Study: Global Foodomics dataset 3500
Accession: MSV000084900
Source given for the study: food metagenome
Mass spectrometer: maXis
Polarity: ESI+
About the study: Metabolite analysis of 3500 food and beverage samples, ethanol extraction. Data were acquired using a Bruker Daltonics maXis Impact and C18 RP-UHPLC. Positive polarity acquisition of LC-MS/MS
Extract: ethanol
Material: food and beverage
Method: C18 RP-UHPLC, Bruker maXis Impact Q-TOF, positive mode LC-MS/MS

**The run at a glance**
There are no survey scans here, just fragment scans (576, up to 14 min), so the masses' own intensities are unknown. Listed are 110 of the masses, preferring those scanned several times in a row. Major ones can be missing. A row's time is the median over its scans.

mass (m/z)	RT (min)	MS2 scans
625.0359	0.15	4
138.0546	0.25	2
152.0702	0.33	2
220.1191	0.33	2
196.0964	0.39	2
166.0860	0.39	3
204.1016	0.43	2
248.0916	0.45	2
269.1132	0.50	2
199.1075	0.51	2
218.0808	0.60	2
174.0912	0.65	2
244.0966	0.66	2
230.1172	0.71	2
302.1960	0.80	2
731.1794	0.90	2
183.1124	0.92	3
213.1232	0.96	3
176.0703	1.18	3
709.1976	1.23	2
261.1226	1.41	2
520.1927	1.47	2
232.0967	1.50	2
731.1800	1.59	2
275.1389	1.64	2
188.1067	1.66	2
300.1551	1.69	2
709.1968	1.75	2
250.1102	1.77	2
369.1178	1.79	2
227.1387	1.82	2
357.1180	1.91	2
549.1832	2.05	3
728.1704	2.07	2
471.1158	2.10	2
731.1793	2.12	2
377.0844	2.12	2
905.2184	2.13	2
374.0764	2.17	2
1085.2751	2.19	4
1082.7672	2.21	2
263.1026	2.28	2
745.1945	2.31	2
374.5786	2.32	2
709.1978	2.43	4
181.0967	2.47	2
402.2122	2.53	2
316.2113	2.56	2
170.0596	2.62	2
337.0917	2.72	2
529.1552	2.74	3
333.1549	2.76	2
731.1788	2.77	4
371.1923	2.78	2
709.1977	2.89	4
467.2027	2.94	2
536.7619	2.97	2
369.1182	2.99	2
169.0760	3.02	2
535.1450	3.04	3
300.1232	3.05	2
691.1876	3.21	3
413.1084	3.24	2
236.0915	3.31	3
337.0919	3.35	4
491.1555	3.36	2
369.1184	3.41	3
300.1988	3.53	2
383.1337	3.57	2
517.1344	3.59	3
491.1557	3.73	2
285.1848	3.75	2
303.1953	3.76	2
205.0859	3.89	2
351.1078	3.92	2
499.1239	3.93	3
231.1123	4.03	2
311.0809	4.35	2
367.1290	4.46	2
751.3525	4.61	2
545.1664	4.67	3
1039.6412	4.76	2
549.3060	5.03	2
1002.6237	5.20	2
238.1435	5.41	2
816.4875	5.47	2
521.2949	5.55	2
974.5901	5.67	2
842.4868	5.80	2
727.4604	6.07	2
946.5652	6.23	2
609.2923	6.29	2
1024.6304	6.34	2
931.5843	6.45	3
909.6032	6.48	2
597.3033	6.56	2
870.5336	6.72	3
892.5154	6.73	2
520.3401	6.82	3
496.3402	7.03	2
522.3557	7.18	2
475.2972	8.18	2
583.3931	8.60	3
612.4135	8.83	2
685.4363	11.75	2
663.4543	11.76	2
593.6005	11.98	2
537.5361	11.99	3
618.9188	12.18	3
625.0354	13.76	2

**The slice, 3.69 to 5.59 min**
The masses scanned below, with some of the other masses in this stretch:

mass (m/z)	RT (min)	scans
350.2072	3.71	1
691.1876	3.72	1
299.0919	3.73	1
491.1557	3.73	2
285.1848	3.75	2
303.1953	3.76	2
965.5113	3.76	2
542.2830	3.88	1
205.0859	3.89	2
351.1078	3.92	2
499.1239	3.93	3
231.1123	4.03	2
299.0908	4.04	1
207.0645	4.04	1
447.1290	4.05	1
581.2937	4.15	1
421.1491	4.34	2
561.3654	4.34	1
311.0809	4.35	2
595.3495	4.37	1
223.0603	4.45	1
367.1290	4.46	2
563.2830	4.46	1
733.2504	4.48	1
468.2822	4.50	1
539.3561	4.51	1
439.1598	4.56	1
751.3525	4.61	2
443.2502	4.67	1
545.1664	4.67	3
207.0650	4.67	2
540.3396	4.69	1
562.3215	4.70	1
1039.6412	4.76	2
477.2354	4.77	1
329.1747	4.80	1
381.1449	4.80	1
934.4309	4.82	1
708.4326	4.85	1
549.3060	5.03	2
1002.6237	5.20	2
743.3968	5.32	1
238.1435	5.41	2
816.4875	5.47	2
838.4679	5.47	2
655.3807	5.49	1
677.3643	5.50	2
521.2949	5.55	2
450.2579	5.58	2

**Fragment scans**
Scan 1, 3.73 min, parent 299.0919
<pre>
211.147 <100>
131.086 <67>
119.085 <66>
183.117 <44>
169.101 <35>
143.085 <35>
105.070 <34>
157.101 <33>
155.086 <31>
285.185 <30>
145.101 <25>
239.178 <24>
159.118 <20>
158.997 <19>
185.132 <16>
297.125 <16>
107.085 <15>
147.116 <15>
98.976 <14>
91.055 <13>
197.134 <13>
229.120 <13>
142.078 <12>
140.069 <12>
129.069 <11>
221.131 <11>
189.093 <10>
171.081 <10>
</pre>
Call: Fragments with one fitting formula: 169.101 C13H13+, 157.101 C12H13+, 155.086 C12H11+, 145.101 C11H13+, 143.085 C11H11+, 131.086 C10H11+, 129.069 C10H9+, 119.085 C9H11+, 105.070 C8H9+, 91.055 C7H7+.

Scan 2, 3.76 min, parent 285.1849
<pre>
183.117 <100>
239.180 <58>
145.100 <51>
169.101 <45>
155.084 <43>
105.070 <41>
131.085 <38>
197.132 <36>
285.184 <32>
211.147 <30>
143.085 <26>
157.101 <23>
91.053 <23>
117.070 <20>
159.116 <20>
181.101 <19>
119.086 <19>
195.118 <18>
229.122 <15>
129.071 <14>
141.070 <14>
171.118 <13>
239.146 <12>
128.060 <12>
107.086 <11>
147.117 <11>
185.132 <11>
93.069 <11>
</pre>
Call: Ion formula C19H25O2+; adduct and structure open. (p = 0.99).
Peaks: 285.184: C19H25O2+ (precursor) | 239.180: C18H23+ loss of CH2O2 | 229.122: C15H17O2+ loss of C4H8 | 211.147: C16H19+ loss of C3H6O2 | 197.132: C15H17+ loss of C4H8O2 | 185.132: C14H17+ loss of C5H8O2 | 183.117: C14H15+ loss of C5H10O2 | 181.101: C14H13+ loss of C5H12O2 | 169.101: C13H13+ loss of C6H12O2 | 159.116: C12H15+ loss of C7H10O2 | 157.101: C12H13+ loss of C7H12O2 | 155.084: C12H11+ loss of C7H14O2 | 147.117: C11H15+ loss of C8H10O2 | 145.100: C11H13+ loss of C8H12O2 | 143.085: C11H11+ loss of C8H14O2 | 141.070: C11H9+ loss of C8H16O2 | 131.085: C10H11+ loss of C9H14O2 | 119.086: C9H11+ loss of C10H14O2 | 117.070: C9H9+ loss of C10H16O2 | 107.086: C8H11+ loss of C11H14O2 | 105.070: C8H9+ loss of C11H16O2 | 93.069: C7H9+ loss of C12H16O2 | 91.053: C7H7+ loss of C12H18O2

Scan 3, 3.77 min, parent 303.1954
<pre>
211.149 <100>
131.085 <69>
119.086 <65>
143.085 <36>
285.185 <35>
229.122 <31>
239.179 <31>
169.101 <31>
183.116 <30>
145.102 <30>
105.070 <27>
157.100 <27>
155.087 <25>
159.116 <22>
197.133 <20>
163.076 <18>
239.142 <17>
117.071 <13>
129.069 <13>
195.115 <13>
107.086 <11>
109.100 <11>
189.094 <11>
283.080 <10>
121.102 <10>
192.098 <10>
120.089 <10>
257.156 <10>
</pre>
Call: Ion formula C19H27O3+; adduct and structure open. (p = 1.00).
Peaks: 285.185: C19H25O2+ loss of H2O | 239.179: C18H23+ loss of CH2O2 + H2O | 239.142: C17H19O+ | 229.122: C15H17O2+ loss of C4H10O | 211.149: C16H19+ loss of C3H8O3 | 183.116: C14H15+ loss of C5H12O3 | 169.101: C13H13+ loss of C6H14O3 | 163.076: C10H11O2+ loss of C9H16O | 159.116: C12H15+ loss of C7H12O3 | 157.100: C12H13+ loss of C7H14O3 | 145.102: C11H13+ loss of C8H14O3 | 143.085: C11H11+ loss of C8H16O3 | 131.085: C10H11+ loss of C9H16O3 | 129.069: C10H9+ loss of C9H18O3 | 109.100: C8H13+ loss of C11H14O3 | 107.086: C8H11+ loss of C11H16O3 | 105.070: C8H9+ loss of C11H18O3

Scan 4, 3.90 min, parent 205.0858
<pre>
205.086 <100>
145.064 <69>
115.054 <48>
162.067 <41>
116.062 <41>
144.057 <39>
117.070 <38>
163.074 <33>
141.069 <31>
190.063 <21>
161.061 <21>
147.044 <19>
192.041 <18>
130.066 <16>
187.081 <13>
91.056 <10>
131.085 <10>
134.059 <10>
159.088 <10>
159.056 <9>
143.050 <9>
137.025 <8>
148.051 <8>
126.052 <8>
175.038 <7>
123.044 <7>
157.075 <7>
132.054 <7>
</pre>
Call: Ion formula C12H13O3+; adduct and structure open. (p = 1.00).
Peaks: 205.086: C12H13O3+ (precursor) | 190.063: C11H10O3+• | 175.038: C10H7O3+ loss of C2H6 | 162.067: C10H10O2+• | 148.051: C9H8O2+• | 147.044: C9H7O2+ loss of C3H6O | 145.064: C10H9O+ loss of C2H4O2 | 144.057: C10H8O+• | 141.069: C11H9+ loss of CH2O2 + H2O | 131.085: C10H11+ loss of C2H2O3 | 123.044: C7H7O2+ loss of C5H6O | 117.070: C9H9+ loss of C3H4O3 | 116.062: C9H8+• | 115.054: C9H7+ loss of C3H6O3

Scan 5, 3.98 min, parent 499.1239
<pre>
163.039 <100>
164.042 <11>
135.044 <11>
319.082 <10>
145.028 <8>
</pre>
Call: Isochlorogenic acid A, C25H24O12, [M+H-H2O]+, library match (level 2). SMILES O=C(C=Cc1ccc(O)c(O)c1)OC1CC(O)(C(=O)O)CC(OC(=O)C=Cc2ccc(O)c(O)c2)C1O The isomer Cynarin (O=C(C=Cc1ccc(O)c(O)c1)OC1CC(OC(=O)C=Cc2ccc(O)c(O)c2)(C(=O)O)CC(O)C1O) fits about as well.
Peaks: 319.082: C16H15O7+ loss of C9H8O4 | 163.039: C9H7O3+ | 145.028: C9H5O2+ | 135.044: C8H7O2+

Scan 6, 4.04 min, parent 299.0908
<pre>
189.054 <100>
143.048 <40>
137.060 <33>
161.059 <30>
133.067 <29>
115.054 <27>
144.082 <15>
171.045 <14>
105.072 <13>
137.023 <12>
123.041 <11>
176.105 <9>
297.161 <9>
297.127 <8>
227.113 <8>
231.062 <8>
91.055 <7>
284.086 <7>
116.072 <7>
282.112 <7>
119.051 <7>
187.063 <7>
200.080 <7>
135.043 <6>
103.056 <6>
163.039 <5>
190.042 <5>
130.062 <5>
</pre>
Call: Ion formula C17H15O5+; adduct and structure open. (p = 0.99).
Ranked candidates for C17H14O5 [M+H]+: O=C(C=Cc1ccc2c(c1)OCCO2)c1ccc(O)cc1O 0.14 | 1,5-bis(3,4-dihydroxyphenyl)penta-2,4-dien-1-one, O=C(C=CC=Cc1ccc(O)c(O)c1)c1ccc(O)c(O)c1 0.07 | none of these 0.79
Peaks: 189.054: C11H9O3+ loss of C6H6O2 | 171.045: C11H7O2+ loss of C6H8O3 | 163.039: C9H7O3+ loss of C8H8O2 | 161.059: C10H9O2+ loss of C7H6O3 | 143.048: C10H7O+ loss of C7H8O4 | 137.060: C8H9O2+ loss of C9H6O3 | 137.023: C7H5O3+ loss of C10H10O2 | 135.043: C8H7O2+ loss of C9H8O3 | 115.054: C9H7+ loss of C8H8O5 | 91.055: C7H7+

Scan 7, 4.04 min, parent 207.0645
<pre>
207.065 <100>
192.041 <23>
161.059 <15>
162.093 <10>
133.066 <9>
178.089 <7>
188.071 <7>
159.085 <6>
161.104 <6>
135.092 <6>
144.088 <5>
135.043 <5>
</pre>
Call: Ion formula probably C11H11O4+.

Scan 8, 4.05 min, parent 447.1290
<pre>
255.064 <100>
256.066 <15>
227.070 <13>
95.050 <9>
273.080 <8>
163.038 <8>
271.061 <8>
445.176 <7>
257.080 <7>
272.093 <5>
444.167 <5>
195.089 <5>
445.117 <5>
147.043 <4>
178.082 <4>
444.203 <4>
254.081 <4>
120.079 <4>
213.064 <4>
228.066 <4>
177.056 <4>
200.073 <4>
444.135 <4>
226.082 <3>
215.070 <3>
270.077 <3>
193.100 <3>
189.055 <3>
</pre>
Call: Ion formula probably C22H23O10+. (p = 0.55).
Peaks: 257.080: C15H13O4+ loss of C7H10O6 | 255.064: C15H11O4+ loss of C7H12O6 | 227.070: C14H11O3+ | 95.050: C6H7O+

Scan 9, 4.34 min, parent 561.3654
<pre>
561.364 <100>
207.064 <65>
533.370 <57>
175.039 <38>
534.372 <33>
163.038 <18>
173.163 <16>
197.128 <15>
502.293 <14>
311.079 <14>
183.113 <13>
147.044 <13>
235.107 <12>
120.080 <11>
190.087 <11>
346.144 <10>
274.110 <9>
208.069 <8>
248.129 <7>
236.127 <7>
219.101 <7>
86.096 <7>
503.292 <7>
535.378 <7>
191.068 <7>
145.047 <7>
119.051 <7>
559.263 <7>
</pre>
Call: Mass differences fit CO to 533.370, C3H9N to 502.293. Fragments with one fitting formula: 86.096 C5H12N+.

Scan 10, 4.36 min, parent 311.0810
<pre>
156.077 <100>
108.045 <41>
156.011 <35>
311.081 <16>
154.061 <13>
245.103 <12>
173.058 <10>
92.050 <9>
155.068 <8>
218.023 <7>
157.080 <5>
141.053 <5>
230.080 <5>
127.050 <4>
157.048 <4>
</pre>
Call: Ion formula C12H15N4O4S+; adduct and structure open. (p = 1.00). Class: Benzene and substituted derivatives.
Peaks: 311.081: C12H15N4O4S+ (precursor) | 245.103: C12H13N4O2+ loss of H2O2S | 218.023: C6H8N3O4S+ loss of C6H7N | 156.077: C6H10N3O2+ loss of C6H5NO2S | 156.011: C6H6NO2S+ loss of C6H9N3O2 | 154.061: C6H8N3O2+ loss of C6H7NO2S | 108.045: C6H6NO+ | 92.050: C6H6N+

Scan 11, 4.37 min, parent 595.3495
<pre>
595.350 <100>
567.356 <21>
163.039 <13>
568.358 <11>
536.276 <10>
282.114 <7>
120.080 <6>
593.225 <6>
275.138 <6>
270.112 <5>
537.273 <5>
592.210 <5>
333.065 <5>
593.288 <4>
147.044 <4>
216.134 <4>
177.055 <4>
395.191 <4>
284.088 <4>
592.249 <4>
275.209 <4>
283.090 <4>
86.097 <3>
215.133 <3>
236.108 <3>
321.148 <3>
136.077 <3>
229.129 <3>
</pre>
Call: Mass differences fit CO to 567.356, C3H9N to 536.276. Fragments with one fitting formula: 120.080 C8H10N+, 86.097 C5H12N+.

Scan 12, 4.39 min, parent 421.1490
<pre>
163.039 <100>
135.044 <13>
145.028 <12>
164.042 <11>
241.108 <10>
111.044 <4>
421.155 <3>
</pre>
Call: Ion formula C21H25O9+; adduct and structure open. (p = 0.99).
Peaks: 241.108: C12H17O5+ loss of C9H8O4 | 163.039: C9H7O3+ | 145.028: C9H5O2+ | 135.044: C8H7O2+

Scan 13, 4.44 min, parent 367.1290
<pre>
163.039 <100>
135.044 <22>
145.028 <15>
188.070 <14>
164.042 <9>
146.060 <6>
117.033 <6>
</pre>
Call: N-Caffeoyltryptophan, C20H18N2O5, [M+H]+, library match (level 2). SMILES O=C(C=Cc1ccc(O)c(O)c1)NC(Cc1c[nH]c2ccccc12)C(=O)O.
Peaks: 188.070: C11H10NO2+ loss of C9H9NO3 | 163.039: C9H7O3+ caffeoyl acylium | 146.060: C9H8NO+ | 145.028: C9H5O2+ | 135.044: C8H7O2+ | 117.033: C8H5O+

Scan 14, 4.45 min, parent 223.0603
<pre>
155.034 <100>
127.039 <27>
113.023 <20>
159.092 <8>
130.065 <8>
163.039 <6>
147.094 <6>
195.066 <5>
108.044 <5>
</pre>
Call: Ion formula probably C11H11O5+. (p = 0.85).
Ranked candidates for C11H10O5 [M+H]+: COC1=CC(=O)C(OC(=O)C2CC2)=CC1=O 0.09 | methyl 2-(cyclopropanecarbonyl)-6-oxopyran-3-carboxylate, COC(=O)c1ccc(=O)oc1C(=O)C1CC1 0.05 | none of these 0.86
Peaks: 195.066: C10H11O4+ loss of CO | 163.039: C9H7O3+ loss of C2H4O2 | 155.034: C7H7O4+ loss of C4H4O | 127.039: C6H7O3+ loss of C5H4O2 | 113.023: C5H5O3+ loss of C6H6O2

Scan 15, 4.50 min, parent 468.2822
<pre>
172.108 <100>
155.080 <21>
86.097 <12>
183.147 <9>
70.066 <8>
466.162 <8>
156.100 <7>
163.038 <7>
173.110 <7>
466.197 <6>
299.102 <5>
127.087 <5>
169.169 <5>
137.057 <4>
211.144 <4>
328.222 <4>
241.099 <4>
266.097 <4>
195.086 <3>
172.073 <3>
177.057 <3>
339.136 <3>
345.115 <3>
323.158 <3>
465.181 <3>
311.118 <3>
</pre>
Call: Ion formula probably C22H38N5O6+. (p = 0.67).
Peaks: 211.144: C11H19N2O2+ | 172.108: C7H14N3O2+ | 169.169: C10H21N2+ | 155.080: C5H9N5O+• | 127.087: C6H11N2O+ | 86.097: C5H12N+ | 70.066: C4H8N+

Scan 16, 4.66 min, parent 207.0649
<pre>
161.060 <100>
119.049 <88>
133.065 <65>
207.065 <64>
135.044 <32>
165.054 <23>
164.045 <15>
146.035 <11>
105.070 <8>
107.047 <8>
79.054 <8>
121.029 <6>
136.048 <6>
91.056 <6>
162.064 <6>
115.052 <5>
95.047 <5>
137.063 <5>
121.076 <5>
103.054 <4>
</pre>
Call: Ion C11H11O4+, likely [M+H]+ of C11H10O4; structure open. (p = 0.95).
Peaks: 207.065: C11H11O4+ (precursor) | 165.054: C9H9O3+ loss of C2H2O | 161.060: C10H9O2+ loss of CH2O2 | 146.035: C9H6O2+• | 135.044: C8H7O2+ loss of C3H4O2 | 133.065: C9H9O+ loss of C2H2O3 | 119.049: C8H7O+ loss of C3H4O3 | 105.070: C8H9+ loss of C3H2O4 | 103.054: C8H7+ loss of C3H4O4 | 79.054: C6H7+ loss of C5H4O4

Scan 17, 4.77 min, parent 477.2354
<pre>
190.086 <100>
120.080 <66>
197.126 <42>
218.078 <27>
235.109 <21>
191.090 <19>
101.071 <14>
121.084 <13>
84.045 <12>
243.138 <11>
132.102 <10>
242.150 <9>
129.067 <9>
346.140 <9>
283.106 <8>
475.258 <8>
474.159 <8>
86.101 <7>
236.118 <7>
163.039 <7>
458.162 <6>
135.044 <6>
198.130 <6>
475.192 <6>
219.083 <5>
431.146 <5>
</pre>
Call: Fragments with one fitting formula: 132.102 C6H14NO2+, 120.080 C8H10N+, 101.071 C4H9N2O+.

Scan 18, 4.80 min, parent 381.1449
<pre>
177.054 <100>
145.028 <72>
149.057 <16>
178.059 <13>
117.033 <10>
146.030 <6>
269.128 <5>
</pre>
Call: Likely COc1cc(C=CC(=O)NC(Cc2c[nH]c3ccccc23)C(=O)O)ccc1O or a close isomer (C21H20N2O5, [M+H]+). (p = 0.83).
Ranked candidates for C21H20N2O5 [M+H]+: COc1cc(C=CC(=O)NC(Cc2c[nH]c3ccccc23)C(=O)O)ccc1O 0.45 | COc1cc(C=CC(=O)OC(=O)C(N)Cc2c[nH]c3ccccc23)ccc1O (in silico) 0.05 | none of these 0.50
Peaks: 269.128: C16H17N2O2+ loss of C5H4O3 | 177.054: C10H9O3+ | 145.028: C9H5O2+ | 117.033: C8H5O+

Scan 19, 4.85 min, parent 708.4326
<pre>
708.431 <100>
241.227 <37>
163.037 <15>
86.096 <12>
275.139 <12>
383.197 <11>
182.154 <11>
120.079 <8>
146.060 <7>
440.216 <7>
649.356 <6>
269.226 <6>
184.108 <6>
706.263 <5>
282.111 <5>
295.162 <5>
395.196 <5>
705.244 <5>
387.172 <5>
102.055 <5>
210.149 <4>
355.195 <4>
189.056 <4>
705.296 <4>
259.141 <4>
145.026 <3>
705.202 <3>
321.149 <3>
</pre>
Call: Fragments with one fitting formula: 102.055 C4H8NO2+, 86.096 C5H12N+.

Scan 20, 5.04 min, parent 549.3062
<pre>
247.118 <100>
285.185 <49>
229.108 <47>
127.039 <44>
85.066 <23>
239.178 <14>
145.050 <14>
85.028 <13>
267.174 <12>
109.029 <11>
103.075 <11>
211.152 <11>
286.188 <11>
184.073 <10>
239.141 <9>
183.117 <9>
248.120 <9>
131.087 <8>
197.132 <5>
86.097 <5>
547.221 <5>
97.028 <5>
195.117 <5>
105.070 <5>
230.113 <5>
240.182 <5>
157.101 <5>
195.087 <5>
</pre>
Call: Ion formula C30H45O9+; adduct and structure open. (p = 0.98).
Ranked candidates for C30H46O10 [M+H-H2O]+: C=C1C2CCC3C4(C)CC(OC5OC(CO)C(O)C(O)C5OC(=O)CC(C)C)CC(C(=O)O)C4CCC3(C2)C1O 0.08 | C=C1C2CCC3C4(C)CC(OC5OC(COC(=O)CC(C)C)C(O)C(O)C5O)CC(C(=O)O)C4CCC3(C2)C1O 0.06 | none of these 0.86
Peaks: 285.185: C19H25O2+ | 267.174: C19H23O+ | 247.118: C11H19O6+ | 229.108: C11H17O5+ | 197.132: C15H17+ | 195.117: C15H15+ | 183.117: C14H15+ | 157.101: C12H13+ | 145.050: C6H9O4+ | 127.039: C6H7O3+ | 109.029: C6H5O2+ | 105.070: C8H9+ | 103.075: C5H11O2+ | 97.028: C5H5O2+ | 85.028: C4H5O2+

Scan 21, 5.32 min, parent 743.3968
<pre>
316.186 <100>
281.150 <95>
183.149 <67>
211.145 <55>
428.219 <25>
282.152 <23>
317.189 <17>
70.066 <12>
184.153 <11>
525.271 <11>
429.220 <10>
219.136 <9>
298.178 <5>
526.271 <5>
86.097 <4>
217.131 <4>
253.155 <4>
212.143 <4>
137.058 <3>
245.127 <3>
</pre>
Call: Unassigned.

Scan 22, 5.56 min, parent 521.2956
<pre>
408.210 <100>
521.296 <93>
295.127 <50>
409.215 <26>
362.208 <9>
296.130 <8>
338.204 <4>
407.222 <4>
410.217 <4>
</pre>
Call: Ion C24H42N4NaO7+, likely [M+Na]+ of C24H42N4O7; structure open. (p = 0.94).
Peaks: 521.296: C24H42N4NaO7+ (precursor) | 295.127: C12H20N2NaO5+

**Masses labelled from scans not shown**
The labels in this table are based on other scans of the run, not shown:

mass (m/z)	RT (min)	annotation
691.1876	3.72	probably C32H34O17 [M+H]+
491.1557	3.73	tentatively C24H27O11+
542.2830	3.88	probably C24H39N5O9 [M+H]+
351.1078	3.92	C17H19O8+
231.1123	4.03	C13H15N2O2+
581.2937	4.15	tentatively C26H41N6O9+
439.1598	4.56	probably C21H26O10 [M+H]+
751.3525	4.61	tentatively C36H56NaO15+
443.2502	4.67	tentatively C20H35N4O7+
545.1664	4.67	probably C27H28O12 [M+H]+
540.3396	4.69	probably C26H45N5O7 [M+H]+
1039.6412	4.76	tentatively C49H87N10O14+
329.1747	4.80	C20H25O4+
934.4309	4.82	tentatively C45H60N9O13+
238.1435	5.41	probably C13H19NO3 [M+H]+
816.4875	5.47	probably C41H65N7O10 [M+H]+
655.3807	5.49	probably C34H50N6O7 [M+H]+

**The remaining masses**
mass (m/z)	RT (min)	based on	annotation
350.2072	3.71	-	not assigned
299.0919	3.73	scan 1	not assigned
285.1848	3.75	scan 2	C19H25O2+
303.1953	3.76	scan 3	C19H27O3+
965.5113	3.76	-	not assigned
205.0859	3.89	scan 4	C12H13O3+
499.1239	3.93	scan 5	putatively Isochlorogenic acid A or an isomer, C25H24O12 [M+H-H2O]+
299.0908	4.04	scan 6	C17H15O5+
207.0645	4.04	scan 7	tentatively C11H11O4+
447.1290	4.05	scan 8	tentatively C22H23O10+
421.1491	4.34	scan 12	C21H25O9+
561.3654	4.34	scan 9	not assigned
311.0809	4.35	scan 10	C12H15N4O4S+
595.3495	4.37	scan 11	not assigned
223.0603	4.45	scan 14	tentatively C11H11O5+
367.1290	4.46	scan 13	putatively N-Caffeoyltryptophan, C20H18N2O5 [M+H]+
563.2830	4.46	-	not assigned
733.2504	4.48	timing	probably [2M+H]+ of the molecule that gives 367.1290 (putatively N-Caffeoyltryptophan)
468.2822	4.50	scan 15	tentatively C22H38N5O6+
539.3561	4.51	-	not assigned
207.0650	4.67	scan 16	probably C11H10O4 [M+H]+
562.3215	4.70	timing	probably [M+Na]+ of the molecule that gives 540.3396 (C26H45N5O7)
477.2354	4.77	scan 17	not assigned
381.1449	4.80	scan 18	likely COc1cc(C=CC(=O)NC(Cc2c[nH]c3ccccc23)C(=O)O)ccc1O or an isomer, C21H20N2O5 [M+H]+
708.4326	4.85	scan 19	not assigned
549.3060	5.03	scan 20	C30H45O9+
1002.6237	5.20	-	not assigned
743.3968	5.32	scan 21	not assigned
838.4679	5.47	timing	probably [M+Na]+ of the molecule that gives 816.4875 (C41H65N7O10)
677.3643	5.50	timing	probably [M+Na]+ of the molecule that gives 655.3807 (C34H50N6O7)
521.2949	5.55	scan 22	probably C24H42N4O7 [M+Na]+
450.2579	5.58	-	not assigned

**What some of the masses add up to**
- At 4.46 min, 2 masses probably come from one molecule, putatively N-Caffeoyltryptophan (C20H18N2O5): 367.1290 [M+H]+ and 733.2504 [2M+H]+.
- At 4.69 min, 2 masses probably come from one molecule, C26H45N5O7: 540.3396 [M+H]+ and 562.3215 [M+Na]+.
- At 5.47 min, 2 masses probably come from one molecule, C41H65N7O10: 816.4875 [M+H]+ and 838.4679 [M+Na]+.
- At 5.49 min, 2 masses probably come from one molecule, C34H50N6O7: 655.3807 [M+H]+ and 677.3643 [M+Na]+.